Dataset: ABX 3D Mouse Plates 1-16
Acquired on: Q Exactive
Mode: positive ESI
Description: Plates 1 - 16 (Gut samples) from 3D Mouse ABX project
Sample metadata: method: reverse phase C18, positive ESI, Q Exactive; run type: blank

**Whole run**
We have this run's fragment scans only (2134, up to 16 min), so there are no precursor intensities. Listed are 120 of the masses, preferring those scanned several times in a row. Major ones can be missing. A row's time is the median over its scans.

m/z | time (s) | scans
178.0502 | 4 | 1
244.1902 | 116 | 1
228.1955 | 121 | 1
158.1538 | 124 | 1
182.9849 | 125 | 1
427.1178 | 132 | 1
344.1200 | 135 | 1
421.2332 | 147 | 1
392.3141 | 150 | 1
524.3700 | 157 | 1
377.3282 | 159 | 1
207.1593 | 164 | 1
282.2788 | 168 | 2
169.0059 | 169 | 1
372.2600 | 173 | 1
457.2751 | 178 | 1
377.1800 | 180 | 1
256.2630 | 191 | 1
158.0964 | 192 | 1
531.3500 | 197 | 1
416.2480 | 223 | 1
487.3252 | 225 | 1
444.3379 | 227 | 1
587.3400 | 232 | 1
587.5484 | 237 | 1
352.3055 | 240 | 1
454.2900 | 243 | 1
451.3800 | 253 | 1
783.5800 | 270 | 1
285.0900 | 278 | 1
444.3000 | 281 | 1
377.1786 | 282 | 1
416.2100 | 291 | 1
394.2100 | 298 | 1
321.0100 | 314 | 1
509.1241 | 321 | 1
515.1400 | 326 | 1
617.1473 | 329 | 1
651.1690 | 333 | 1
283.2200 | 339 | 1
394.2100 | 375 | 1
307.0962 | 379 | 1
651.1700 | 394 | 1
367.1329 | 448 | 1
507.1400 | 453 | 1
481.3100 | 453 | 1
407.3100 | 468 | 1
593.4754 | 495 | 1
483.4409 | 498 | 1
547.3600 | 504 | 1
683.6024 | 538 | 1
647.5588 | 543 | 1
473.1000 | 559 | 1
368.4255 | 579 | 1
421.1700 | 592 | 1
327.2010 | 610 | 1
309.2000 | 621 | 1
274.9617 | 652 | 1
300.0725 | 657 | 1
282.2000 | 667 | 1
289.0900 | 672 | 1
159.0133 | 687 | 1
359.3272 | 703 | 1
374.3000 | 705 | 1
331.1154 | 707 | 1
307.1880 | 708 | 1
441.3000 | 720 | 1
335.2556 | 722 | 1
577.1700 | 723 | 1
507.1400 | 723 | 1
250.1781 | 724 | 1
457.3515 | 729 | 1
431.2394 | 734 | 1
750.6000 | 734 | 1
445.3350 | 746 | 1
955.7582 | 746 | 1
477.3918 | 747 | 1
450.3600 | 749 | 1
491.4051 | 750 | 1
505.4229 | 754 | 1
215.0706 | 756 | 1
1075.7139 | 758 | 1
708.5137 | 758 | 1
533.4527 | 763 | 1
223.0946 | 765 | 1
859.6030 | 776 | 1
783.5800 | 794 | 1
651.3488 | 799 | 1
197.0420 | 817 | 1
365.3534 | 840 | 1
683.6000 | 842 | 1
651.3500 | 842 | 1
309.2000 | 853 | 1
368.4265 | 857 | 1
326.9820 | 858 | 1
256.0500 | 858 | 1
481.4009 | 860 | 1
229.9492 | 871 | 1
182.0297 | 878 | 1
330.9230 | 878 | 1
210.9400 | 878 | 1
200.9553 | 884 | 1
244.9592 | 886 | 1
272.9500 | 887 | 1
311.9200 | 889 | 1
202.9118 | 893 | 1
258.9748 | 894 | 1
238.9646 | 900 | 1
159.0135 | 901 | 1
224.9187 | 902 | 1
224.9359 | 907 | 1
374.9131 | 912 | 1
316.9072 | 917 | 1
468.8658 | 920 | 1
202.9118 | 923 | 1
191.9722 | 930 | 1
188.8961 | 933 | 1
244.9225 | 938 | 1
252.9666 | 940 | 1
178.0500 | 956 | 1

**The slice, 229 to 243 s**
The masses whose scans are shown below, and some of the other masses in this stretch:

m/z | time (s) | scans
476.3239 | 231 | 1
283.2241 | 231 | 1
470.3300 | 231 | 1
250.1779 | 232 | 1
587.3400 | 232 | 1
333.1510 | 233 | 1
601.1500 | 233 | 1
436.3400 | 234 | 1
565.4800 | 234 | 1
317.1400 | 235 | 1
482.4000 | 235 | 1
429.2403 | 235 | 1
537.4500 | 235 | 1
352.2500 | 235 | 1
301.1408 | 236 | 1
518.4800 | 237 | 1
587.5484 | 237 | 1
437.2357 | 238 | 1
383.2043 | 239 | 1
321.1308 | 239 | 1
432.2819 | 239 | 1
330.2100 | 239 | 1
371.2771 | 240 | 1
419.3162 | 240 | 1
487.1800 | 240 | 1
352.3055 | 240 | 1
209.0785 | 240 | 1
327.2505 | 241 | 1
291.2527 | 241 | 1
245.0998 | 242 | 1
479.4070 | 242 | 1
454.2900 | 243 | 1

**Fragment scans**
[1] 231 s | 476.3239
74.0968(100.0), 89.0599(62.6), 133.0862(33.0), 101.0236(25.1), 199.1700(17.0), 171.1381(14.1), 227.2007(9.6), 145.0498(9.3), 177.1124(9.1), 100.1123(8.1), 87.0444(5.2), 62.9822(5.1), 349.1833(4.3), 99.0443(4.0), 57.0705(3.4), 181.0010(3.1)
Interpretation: Candidate ion formulas, none certain: C24H46NO8+, score 0.19. By mass alone: 101.0236 C4H5O3+, 100.1123 C6H14N+, 89.0599 C4H9O2+, 87.0444 C4H7O2+, 74.0968 C4H12N+.

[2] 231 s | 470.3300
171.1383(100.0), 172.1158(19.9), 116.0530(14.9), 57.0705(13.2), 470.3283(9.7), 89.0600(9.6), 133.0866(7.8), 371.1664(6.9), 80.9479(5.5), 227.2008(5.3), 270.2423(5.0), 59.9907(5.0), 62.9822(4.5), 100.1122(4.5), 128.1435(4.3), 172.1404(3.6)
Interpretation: Ion C22H48NO9+, likely [M+NH4]+ of C22H44O9; structure open. (p = 0.90). Likely class: Fatty Acyls.
Peaks:
470.3283: C22H48NO9+ (precursor)
227.2008: C14H27O2+
171.1383: C10H19O2+
133.0866: C6H13O3+
89.0600: C4H9O2+
57.0705: C4H9+
Possible structures for C22H44O9 [M+NH4]+ (probability):
CCCCCCCC(=O)OCCOCCOCCOCCOCCOCCOCCO (0.38)
something else (0.62)

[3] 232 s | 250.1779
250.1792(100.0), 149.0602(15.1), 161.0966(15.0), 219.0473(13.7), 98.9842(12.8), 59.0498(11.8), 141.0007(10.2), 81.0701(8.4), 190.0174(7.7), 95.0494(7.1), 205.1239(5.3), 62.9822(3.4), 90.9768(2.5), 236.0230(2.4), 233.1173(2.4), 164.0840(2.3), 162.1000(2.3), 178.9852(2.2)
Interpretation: By mass alone: 81.0701 C6H9+, 59.0498 C3H7O+.

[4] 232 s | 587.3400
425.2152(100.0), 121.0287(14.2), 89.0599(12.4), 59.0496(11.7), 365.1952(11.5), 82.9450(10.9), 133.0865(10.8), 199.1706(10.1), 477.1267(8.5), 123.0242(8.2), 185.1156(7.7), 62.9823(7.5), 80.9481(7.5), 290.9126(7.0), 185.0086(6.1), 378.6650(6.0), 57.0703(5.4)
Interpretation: Candidate ion formulas, none certain: C28H52NaO11+, score 0.34. By mass alone: 133.0865 C6H13O3+, 89.0599 C4H9O2+, 59.0496 C3H7O+, 57.0703 C4H9+.

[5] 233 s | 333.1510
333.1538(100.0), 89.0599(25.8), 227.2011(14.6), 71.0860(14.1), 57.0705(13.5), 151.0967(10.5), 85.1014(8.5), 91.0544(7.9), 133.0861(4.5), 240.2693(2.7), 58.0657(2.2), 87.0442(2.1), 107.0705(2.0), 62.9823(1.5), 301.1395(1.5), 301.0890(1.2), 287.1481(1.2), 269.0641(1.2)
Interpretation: By mass alone: 107.0705 C4H11O3+, 91.0544 C7H7+, 89.0599 C4H9O2+, 87.0442 C4H7O2+, 85.1014 C6H13+, 71.0860 C5H11+, 58.0657 C3H8N+, 57.0705 C4H9+.

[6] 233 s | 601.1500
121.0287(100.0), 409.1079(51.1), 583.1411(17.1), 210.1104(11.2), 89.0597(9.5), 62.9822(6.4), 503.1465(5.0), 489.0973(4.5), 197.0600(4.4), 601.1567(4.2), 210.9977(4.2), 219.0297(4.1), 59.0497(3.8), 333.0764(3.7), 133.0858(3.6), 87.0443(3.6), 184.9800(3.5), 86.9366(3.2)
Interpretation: Candidate ion formulas, none certain: C28H29N2O11S+, score 0.10. Neutral losses: H2O to 583.1411. By mass alone: 89.0597 C4H9O2+.

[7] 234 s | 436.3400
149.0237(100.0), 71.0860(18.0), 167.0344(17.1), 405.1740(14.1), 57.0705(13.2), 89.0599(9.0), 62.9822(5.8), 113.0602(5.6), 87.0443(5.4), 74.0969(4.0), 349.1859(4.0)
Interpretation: Ion C26H46NO4+, likely [M+NH4]+ of C26H42O4; structure open. (p = 0.89). Likely class: Benzene and substituted derivatives.
Peaks:
167.0344: C8H7O4+
149.0237: C8H5O3+
113.0602: C6H9O2+
87.0443: C4H7O2+
71.0860: C5H11+
57.0705: C4H9+
Possible structures for C26H42O4 [M+NH4]+ (probability):
Dinonyl phthalate, CCCCCCCCCOC(=O)c1ccccc1C(=O)OCCCCCCCCC (0.11)
Octyl decyl phthalate, CCCCCCCCCCOC(=O)c1ccccc1C(=O)OCCCCCCCC (0.05)
1-O-heptyl 2-O-undecyl benzene-1,2-dicarboxylate, CCCCCCCCCCCOC(=O)c1ccccc1C(=O)OCCCCCCC (0.04)
bis(2-ethylheptyl) benzene-1,2-dicarboxylate, CCCCCC(CC)COC(=O)c1ccccc1C(=O)OCC(CC)CCCCC (0.03)
something else (0.77)

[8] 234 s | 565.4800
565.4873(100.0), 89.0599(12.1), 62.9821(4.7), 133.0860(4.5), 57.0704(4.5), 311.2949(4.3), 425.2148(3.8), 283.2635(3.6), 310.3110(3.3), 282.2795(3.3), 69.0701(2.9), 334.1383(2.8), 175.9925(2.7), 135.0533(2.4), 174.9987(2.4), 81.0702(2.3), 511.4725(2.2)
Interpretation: By mass alone: 89.0599 C4H9O2+, 81.0702 C6H9+, 69.0701 C5H9+, 57.0704 C4H9+.

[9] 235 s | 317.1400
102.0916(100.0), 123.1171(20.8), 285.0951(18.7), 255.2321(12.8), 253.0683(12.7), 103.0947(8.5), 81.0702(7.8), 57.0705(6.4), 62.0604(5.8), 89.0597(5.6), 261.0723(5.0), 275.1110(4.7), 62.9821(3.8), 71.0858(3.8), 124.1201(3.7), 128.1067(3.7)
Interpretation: By mass alone: 123.1171 C9H15+, 89.0597 C4H9O2+, 81.0702 C6H9+, 62.0604 C2H8NO+, 57.0705 C4H9+.

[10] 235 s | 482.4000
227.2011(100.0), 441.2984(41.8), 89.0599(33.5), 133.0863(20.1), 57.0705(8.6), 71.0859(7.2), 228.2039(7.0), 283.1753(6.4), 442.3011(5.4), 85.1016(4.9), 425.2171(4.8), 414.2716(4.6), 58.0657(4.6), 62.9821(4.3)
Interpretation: By mass alone: 89.0599 C4H9O2+, 71.0859 C5H11+, 57.0705 C4H9+.

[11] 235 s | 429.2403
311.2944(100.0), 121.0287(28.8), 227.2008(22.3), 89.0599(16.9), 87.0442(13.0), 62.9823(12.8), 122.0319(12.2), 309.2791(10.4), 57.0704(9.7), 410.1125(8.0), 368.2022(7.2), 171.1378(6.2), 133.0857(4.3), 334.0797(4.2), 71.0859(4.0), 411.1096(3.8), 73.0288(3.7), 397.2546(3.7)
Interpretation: By mass alone: 89.0599 C4H9O2+, 87.0442 C4H7O2+, 57.0704 C4H9+.

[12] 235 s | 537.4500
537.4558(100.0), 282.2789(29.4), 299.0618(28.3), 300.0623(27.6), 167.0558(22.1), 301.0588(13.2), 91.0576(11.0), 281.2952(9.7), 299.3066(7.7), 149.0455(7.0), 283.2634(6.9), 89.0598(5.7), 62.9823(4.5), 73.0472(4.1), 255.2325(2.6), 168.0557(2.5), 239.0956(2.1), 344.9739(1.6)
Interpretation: By mass alone: 89.0598 C4H9O2+.

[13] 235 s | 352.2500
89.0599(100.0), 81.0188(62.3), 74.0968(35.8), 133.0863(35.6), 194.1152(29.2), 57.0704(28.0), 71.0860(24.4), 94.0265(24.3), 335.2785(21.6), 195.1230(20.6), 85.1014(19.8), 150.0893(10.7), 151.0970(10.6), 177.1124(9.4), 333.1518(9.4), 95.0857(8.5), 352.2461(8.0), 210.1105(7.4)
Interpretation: Candidate ion formulas, none certain: C20H34NO4+, score 0.17. By mass alone: 95.0857 C7H11+, 89.0599 C4H9O2+, 85.1014 C6H13+, 74.0968 C4H12N+, 71.0860 C5H11+, 57.0704 C4H9+.

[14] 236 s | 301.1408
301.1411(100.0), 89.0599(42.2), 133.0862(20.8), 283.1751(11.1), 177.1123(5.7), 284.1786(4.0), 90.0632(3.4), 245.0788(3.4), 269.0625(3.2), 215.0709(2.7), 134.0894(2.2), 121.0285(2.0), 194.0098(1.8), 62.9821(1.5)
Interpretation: Candidate ion formulas, none certain: C11H26O7P+, score 0.23. By mass alone: 89.0599 C4H9O2+.

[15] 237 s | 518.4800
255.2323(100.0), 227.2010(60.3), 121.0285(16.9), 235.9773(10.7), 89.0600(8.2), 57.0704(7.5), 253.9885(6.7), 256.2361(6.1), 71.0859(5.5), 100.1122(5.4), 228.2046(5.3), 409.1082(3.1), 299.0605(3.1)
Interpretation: Ion C30H64NO5+, likely [M+NH4]+ of C30H60O5; structure open. (p = 0.95). Likely class: Fatty Acyls.
Peaks:
255.2323: C16H31O2+
227.2010: C14H27O2+
71.0859: C5H11+
57.0704: C4H9+
Possible structures for C30H60O5 [M+NH4]+ (probability):
2-[2-(2-dodecoxyethoxy)ethoxy]ethyl dodecanoate, CCCCCCCCCCCCOCCOCCOCCOC(=O)CCCCCCCCCCC (0.21)
CCCCCCCCCCCCCC(=O)OCCOCCOCCOCCCCCCCCCC (in silico) (0.10)
something else (0.69)

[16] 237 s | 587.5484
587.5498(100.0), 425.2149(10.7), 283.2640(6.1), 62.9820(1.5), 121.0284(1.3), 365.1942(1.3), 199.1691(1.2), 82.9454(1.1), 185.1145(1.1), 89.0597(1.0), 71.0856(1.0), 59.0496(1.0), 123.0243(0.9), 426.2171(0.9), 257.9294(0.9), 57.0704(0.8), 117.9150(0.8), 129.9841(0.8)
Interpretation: By mass alone: 89.0597 C4H9O2+, 71.0856 C5H11+, 59.0496 C3H7O+, 57.0704 C4H9+.

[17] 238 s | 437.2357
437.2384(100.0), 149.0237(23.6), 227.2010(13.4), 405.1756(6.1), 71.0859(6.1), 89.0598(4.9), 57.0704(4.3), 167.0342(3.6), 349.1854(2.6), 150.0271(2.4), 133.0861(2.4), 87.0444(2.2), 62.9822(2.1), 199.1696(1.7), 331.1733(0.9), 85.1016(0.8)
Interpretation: [M+Na]+ of C18H38O10, probably Nonaethylene glycol, OCCOCCOCCOCCOCCOCCOCCOCCOCCO. (p = 0.81). Likely class: Organooxygen compounds. Another ion of the same compound would help confirm this.
Peaks:
437.2384: C18H38NaO10+ (precursor)
227.2010: C14H27O2+
199.1696: C12H23O2+
167.0342: C8H7O4+
149.0237: C8H5O3+
133.0861: C6H13O3+ (piece *CCOCCOCCO)
89.0598: C4H9O2+ (piece *CCOCCO)
87.0444: C4H7O2+
71.0859: C5H11+
57.0704: C4H9+

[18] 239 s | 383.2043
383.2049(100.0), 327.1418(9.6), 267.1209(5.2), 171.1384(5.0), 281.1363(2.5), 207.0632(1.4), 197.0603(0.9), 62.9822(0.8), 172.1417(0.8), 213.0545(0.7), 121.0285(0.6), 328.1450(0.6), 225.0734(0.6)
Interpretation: [M+Na]+ of C18H32O7; best candidate, uncertain: Tributyl citrate, CCCCOC(=O)CC(O)(CC(=O)OCCCC)C(=O)OCCCC. (p = 0.65). Likely class: Carboxylic acids and derivatives.
Peaks:
383.2049: C18H32NaO7+ (precursor)
327.1418: C14H24NaO7+ (C4H8 lost)
281.1363: C13H22NaO5+ (C5H10O2 lost)
267.1209: C12H20NaO5+ (C6H12O2 lost)
225.0734: C9H14NaO5+ (C9H18O2 lost)
207.0632: C9H12NaO4+ (C9H20O3 lost)
171.1384: C10H19O2+
Possible structures for C18H32O7 [M+Na]+ (probability):
Tributyl citrate, CCCCOC(=O)CC(O)(CC(=O)OCCCC)C(=O)OCCCC (0.65)
tris(2-methylpropyl) 2-hydroxypropane-1,2,3-tricarboxylate, CC(C)COC(=O)CC(O)(CC(=O)OCC(C)C)C(=O)OCC(C)C (0.18)
something else (0.17)

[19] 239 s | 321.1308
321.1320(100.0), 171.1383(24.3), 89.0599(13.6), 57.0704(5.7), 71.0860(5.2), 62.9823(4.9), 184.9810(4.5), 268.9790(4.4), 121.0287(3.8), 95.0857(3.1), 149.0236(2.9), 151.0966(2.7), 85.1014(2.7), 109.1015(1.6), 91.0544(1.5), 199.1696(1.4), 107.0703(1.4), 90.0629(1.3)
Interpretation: Tentative composition C15H22NaO6+. (p = 0.51).
Peaks:
321.1320: C15H22NaO6+ (precursor)
171.1383: C10H19O2+ (C5H3NaO4 lost)
151.0966: C6H15O4+ (C9H7NaO2 lost)
149.0236: C8H5O3+
109.1015: C8H13+
107.0703: C4H11O3+
95.0857: C7H11+
91.0544: C7H7+
89.0599: C4H9O2+
85.1014: C6H13+
71.0860: C5H11+
57.0704: C4H9+

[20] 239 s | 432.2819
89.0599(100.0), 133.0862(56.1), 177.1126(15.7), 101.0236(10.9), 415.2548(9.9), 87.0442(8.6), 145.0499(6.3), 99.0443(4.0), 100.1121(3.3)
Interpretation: Nonaethylene glycol, OCCOCCOCCOCCOCCOCCOCCOCCOCCO or a close isomer (C18H38O10, [M+NH4]+). (p = 0.92).
Peaks:
415.2548: C18H39O10+ (NH3 lost)
177.1126: C8H17O4+
145.0499: C6H9O4+
133.0862: C6H13O3+
101.0236: C4H5O3+
89.0599: C4H9O2+
87.0442: C4H7O2+
Possible structures for C18H38O10 [M+NH4]+ (probability):
Nonaethylene glycol, OCCOCCOCCOCCOCCOCCOCCOCCOCCO (0.43)
something else (0.57)

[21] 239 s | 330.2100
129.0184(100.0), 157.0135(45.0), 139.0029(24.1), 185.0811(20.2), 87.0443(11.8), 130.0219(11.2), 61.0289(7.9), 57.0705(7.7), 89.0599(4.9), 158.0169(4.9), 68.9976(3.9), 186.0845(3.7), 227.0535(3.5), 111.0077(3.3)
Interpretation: By mass alone: 87.0443 C4H7O2+, 61.0289 C2H5O2+, 57.0705 C4H9+.

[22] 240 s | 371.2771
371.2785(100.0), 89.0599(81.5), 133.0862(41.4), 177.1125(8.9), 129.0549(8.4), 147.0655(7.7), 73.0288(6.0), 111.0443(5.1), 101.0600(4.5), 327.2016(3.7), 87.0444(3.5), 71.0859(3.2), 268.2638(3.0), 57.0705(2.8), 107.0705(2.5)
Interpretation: Ion C19H40NaO5+, likely [M+Na]+ of C19H40O5; structure open. (p = 0.84).
Peaks:
371.2785: C19H40NaO5+ (precursor)
147.0655: C6H11O4+
129.0549: C6H9O3+
111.0443: C6H7O2+
101.0600: C5H9O2+
87.0444: C4H7O2+
73.0288: C3H5O2+
Possible structures for C19H40O5 [M+Na]+ (probability):
3-(2-hydroxy-3-tridecoxypropoxy)propane-1,2-diol, CCCCCCCCCCCCCOCC(O)COCC(O)CO (0.09)
2-[2-[2-(2-undecoxyethoxy)ethoxy]ethoxy]ethanol, CCCCCCCCCCCOCCOCCOCCOCCO (0.03)
something else (0.88)

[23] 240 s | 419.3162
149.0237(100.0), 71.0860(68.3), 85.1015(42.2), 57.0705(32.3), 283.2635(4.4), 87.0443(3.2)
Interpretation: Ion C26H43O4+, likely [M+H]+ of C26H42O4; structure open. (p = 0.99). Likely class: Benzene and substituted derivatives.
Peaks:
283.2635: C18H35O2+ (C8H8O2 lost)
149.0237: C8H5O3+
85.1015: C6H13+
71.0860: C5H11+
57.0705: C4H9+

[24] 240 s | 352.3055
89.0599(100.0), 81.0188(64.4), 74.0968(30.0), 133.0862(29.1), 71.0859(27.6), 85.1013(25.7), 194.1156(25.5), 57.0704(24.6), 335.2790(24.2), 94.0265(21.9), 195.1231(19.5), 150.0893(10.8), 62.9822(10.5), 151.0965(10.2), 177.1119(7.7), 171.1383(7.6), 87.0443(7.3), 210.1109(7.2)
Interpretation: Tentative composition C18H42NO5+. (p = 0.75). Likely class: Organooxygen compounds.
Peaks:
335.2790: C18H39O5+ (NH3 lost)
195.1231: C8H19O5+ (C10H23N lost)
171.1383: C10H19O2+
151.0965: C6H15O4+
87.0443: C4H7O2+
85.1013: C6H13+
71.0859: C5H11+
57.0704: C4H9+

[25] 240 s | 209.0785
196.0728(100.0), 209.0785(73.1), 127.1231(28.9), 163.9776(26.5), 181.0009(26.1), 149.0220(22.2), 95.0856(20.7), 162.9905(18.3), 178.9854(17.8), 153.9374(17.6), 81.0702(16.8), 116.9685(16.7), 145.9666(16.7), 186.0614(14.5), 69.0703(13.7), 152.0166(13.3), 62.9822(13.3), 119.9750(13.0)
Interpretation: Ion C9H14NaO4+, likely [M+Na]+ of C9H14O4; structure open.

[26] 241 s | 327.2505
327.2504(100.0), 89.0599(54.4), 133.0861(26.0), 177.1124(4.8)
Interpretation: Tentative composition C17H36NaO4+. (p = 0.57)

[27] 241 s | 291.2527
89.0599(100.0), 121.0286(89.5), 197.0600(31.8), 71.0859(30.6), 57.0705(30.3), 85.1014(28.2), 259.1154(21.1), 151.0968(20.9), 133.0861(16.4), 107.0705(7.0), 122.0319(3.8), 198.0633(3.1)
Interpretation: Tentatively 2-[2-(2-decoxyethoxy)ethoxy]ethanol, CCCCCCCCCCOCCOCCOCCO or a related isomer (C16H34O4, [M+H]+). (p = 0.69). Likely class: Organooxygen compounds.
Peaks:
151.0968: C6H15O4+ (C10H20 lost)
107.0705: C4H11O3+ (C12H24O lost)
85.1014: C6H13+
71.0859: C5H11+
57.0705: C4H9+

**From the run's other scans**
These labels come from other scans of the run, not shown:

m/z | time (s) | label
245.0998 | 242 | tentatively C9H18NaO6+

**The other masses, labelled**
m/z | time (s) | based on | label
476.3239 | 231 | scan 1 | unassigned
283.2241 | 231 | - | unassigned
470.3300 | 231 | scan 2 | probably C22H44O9 [M+NH4]+
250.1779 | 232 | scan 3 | unassigned
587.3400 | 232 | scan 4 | unassigned
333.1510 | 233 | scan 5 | unassigned
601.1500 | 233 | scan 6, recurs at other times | unassigned (perhaps background, or a peak's tail)
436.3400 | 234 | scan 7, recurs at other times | probably C26H42O4 [M+NH4]+ (perhaps background, or a peak's tail)
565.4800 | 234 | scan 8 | unassigned
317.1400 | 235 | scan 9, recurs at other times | unassigned (perhaps background, or a peak's tail)
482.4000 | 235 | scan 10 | unassigned
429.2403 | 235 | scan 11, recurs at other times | unassigned (perhaps background, or a peak's tail)
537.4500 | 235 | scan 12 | unassigned
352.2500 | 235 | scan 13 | unassigned
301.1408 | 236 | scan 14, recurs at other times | unassigned (perhaps background, or a peak's tail)
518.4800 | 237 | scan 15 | probably C30H60O5 [M+NH4]+
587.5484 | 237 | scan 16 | unassigned
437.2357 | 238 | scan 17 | likely Nonaethylene glycol, C18H38O10 [M+Na]+, usually a lab contaminant
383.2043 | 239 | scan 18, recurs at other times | tentatively Tributyl citrate, C18H32O7 [M+Na]+, usually a lab contaminant (perhaps background, or a peak's tail)
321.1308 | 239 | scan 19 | tentatively C15H22NaO6+
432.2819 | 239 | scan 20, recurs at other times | Nonaethylene glycol or an isomer, C18H38O10 [M+NH4]+, usually a lab contaminant (perhaps background, or a peak's tail)
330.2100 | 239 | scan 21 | unassigned
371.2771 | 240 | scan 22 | probably C19H40O5 [M+Na]+
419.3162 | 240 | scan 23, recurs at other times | probably C26H42O4 [M+H]+ (perhaps background, or a peak's tail)
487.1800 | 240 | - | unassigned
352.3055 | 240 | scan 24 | tentatively C18H42NO5+
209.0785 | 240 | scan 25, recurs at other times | probably C9H14O4 [M+Na]+ (perhaps background, or a peak's tail)
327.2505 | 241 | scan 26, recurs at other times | tentatively C17H36NaO4+ (perhaps background, or a peak's tail)
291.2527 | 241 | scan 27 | tentatively 2-[2-(2-decoxyethoxy)ethoxy]ethanol or an isomer, C16H34O4 [M+H]+, usually a lab contaminant
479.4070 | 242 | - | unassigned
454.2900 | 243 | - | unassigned